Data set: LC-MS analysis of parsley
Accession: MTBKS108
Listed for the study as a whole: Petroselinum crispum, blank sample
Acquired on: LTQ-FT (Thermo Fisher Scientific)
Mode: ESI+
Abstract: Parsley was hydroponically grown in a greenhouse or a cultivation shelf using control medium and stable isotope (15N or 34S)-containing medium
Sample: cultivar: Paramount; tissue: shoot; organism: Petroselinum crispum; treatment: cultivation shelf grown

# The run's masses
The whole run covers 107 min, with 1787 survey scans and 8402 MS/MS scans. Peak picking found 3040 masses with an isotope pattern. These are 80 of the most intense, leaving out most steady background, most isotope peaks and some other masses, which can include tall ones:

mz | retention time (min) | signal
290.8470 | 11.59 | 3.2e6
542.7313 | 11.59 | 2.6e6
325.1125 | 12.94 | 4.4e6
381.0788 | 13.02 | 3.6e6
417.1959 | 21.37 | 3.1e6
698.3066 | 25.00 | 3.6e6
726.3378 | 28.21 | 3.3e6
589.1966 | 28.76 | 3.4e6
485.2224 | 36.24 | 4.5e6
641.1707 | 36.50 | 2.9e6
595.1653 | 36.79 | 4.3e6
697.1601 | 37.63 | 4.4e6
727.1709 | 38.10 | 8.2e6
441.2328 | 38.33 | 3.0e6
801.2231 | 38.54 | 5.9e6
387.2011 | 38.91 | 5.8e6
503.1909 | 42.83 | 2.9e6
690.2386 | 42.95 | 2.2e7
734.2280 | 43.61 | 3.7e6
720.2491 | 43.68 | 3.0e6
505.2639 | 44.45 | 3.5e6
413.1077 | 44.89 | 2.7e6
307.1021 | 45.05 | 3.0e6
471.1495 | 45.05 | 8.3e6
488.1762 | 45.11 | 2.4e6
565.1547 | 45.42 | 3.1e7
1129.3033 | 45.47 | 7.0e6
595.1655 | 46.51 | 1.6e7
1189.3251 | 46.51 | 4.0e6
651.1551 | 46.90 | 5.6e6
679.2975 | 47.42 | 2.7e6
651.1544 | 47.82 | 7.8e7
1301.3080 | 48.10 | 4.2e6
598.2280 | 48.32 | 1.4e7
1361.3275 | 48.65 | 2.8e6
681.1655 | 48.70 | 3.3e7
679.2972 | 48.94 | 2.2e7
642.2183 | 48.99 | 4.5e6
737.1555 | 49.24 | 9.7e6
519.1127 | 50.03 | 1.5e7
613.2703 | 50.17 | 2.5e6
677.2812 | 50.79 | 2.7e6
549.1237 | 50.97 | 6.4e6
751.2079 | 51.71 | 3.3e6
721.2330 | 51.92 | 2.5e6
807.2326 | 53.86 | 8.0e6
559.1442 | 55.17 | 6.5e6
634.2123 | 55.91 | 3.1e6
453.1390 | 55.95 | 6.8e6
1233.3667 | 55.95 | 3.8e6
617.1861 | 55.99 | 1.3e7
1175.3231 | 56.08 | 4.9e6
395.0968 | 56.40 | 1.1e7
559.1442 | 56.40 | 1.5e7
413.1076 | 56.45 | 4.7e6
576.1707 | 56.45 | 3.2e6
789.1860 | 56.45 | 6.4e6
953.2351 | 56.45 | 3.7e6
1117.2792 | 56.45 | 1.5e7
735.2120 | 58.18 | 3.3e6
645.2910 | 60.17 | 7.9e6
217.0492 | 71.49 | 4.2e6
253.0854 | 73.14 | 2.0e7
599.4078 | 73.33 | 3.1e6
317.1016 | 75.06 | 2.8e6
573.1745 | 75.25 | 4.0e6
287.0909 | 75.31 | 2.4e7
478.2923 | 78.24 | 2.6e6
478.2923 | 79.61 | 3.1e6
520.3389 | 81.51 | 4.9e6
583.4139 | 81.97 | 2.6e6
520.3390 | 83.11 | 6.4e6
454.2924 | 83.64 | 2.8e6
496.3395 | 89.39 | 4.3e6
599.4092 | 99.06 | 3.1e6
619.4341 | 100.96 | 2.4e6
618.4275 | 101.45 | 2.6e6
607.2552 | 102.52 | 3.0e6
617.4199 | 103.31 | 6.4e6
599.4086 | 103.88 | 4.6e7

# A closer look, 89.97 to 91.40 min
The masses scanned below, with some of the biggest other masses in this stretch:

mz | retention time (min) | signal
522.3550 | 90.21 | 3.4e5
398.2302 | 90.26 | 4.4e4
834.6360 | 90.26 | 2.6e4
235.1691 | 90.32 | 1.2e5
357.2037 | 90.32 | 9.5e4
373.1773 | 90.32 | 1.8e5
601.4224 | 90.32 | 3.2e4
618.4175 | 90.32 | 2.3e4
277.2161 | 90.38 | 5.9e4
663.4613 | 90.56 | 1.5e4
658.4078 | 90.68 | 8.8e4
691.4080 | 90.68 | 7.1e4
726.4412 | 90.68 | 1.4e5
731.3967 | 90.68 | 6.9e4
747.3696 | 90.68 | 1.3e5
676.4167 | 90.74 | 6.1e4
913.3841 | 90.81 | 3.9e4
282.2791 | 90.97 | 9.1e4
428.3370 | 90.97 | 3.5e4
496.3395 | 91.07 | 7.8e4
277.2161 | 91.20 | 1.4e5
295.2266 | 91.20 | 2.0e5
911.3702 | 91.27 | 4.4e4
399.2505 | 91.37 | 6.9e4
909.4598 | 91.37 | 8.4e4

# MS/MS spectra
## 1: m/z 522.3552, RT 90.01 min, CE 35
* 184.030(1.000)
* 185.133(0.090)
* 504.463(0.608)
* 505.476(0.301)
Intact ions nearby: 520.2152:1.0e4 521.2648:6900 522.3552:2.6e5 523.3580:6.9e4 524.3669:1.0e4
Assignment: Ion formula probably C26H53NO7P+. This scan alone may not settle the call.

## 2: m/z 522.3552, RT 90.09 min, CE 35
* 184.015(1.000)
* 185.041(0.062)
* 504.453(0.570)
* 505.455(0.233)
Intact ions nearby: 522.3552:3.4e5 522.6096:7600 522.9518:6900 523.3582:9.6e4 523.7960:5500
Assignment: Ion formula probably C26H53NO7P+. This scan alone may not settle the call.

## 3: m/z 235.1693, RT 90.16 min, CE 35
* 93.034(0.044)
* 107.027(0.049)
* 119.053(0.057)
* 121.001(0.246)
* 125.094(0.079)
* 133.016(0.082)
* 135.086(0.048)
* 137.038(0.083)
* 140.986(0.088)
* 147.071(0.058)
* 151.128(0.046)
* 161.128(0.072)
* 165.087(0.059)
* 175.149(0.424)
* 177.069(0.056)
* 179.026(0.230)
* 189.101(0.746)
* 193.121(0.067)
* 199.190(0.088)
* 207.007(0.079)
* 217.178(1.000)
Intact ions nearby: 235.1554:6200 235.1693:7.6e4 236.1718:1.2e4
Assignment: Ion formula probably C15H23O2+. Much of the strong signal is not assigned to this ion.

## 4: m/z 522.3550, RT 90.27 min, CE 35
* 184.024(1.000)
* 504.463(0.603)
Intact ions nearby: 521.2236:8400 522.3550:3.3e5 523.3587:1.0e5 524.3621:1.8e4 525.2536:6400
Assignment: Ion formula probably C26H53NO7P+. This scan alone may not settle the call.

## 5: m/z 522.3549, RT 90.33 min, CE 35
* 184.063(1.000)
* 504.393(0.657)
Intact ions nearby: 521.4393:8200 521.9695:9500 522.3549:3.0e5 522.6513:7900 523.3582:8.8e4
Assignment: Ion formula probably C26H53NO7P+. This scan alone may not settle the call.

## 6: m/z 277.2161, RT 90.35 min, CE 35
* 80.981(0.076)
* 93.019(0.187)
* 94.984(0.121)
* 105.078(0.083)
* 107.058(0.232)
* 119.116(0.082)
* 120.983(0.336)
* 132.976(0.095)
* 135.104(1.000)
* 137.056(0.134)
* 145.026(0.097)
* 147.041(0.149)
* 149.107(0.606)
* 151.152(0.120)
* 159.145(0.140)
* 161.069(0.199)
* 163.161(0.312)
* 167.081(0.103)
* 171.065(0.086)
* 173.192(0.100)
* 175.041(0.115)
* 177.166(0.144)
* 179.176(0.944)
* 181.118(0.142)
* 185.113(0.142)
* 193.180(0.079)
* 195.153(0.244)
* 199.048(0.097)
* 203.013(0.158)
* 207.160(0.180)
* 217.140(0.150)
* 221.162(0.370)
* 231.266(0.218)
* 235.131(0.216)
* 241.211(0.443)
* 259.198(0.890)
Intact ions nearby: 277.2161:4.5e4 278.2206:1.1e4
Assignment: No annotation.

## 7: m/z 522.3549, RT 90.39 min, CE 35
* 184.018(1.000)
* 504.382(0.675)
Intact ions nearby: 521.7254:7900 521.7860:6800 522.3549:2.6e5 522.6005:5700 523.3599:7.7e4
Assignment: Ion formula probably C26H53NO7P+. This scan alone may not settle the call. Much of the strong signal is not assigned to this ion.

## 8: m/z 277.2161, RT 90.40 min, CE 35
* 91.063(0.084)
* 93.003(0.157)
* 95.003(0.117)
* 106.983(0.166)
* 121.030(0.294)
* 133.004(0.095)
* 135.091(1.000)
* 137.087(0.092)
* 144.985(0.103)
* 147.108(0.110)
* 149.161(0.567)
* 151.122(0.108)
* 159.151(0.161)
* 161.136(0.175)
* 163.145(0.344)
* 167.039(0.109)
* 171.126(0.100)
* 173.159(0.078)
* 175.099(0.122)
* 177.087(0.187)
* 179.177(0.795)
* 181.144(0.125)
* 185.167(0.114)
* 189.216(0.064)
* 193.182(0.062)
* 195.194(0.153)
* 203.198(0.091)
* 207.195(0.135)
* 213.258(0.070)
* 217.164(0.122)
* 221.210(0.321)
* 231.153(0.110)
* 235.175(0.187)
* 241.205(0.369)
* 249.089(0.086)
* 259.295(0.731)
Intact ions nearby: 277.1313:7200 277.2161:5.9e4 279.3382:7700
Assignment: No confident match or formula.

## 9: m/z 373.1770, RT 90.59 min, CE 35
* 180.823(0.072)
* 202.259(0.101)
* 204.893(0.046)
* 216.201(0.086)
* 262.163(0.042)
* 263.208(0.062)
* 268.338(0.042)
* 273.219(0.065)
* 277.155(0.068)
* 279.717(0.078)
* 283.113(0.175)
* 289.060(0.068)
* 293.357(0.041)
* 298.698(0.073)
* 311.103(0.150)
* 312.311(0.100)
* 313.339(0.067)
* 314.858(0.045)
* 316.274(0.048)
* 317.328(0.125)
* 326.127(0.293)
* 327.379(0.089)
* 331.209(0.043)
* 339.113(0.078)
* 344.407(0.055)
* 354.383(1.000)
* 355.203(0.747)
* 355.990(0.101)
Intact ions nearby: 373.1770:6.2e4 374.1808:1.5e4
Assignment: Ion formula probably C20H30KO4+. This ion alone may not settle the call. Much of the strong signal is not assigned to this ion.

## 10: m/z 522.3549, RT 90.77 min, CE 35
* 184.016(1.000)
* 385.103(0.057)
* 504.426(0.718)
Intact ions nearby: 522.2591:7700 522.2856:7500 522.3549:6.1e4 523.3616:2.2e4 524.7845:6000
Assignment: Ion formula probably C26H53NO7P+. This scan alone may not settle the call. Confidence 0.70.
Annotated peaks: m/z 184.016 C7H7NO3P+

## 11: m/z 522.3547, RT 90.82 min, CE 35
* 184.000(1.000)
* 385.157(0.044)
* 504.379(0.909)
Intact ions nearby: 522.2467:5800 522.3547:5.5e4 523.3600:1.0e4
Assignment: Ion formula probably C26H53NO7P+. This scan alone may not settle the call. Confidence 0.71.
Annotated peaks: m/z 184.000 C3H7NO6P+

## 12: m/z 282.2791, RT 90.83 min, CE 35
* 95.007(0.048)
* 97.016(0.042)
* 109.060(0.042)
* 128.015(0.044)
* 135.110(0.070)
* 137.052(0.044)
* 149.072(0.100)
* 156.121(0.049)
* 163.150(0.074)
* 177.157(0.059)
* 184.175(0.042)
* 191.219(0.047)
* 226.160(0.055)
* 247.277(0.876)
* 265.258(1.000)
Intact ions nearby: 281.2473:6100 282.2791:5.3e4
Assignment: Ion formula probably C18H36NO+. Much of the strong signal is not assigned to this ion.

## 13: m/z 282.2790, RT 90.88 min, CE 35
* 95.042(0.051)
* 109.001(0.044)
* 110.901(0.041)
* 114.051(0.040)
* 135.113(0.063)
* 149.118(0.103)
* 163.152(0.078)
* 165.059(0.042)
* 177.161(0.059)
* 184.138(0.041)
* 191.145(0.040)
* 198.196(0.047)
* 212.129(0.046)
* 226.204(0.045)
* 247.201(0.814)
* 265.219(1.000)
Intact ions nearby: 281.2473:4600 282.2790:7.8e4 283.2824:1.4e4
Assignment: Ion formula probably C18H36NO+. Much of the strong signal is not assigned to this ion.

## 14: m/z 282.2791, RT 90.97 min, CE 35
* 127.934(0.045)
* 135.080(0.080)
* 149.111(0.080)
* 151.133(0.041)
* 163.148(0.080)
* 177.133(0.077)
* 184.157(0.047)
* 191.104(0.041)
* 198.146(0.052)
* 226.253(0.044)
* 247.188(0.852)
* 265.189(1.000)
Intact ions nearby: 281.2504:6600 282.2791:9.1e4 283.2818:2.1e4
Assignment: Ion formula probably C18H36NO+. Much of the strong signal is not assigned to this ion.

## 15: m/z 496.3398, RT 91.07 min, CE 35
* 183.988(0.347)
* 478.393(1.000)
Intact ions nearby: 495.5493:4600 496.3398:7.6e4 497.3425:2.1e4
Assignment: Ion formula probably C24H51NO7P+. Much of the strong signal is not assigned to this ion.

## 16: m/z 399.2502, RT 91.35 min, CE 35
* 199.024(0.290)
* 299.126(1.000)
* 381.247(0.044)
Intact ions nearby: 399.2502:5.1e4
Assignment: Candidate ion formulas, none certain: C18H40O7P+ 0.53. The first would be C18H39O7P as [M+H]+.

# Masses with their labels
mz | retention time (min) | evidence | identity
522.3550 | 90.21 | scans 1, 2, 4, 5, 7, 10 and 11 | tentatively C26H53NO7P+
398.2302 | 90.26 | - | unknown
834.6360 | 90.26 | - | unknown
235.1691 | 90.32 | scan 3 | tentatively C15H23O2+ (the spectrum may be mixed)
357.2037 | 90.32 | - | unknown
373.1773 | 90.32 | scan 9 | tentatively C20H30KO4+ (the spectrum may be mixed)
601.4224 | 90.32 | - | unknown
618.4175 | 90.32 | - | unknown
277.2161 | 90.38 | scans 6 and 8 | unknown
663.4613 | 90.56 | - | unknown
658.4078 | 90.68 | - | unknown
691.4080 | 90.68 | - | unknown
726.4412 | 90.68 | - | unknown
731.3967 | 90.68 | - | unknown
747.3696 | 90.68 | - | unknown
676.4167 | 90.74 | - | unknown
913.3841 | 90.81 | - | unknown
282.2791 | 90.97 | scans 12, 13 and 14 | tentatively C18H36NO+ (the spectrum may be mixed)
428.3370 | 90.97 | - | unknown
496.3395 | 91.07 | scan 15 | tentatively C24H51NO7P+ (the spectrum may be mixed)
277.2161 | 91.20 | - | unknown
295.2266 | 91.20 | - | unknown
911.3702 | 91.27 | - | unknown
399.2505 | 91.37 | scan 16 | unknown
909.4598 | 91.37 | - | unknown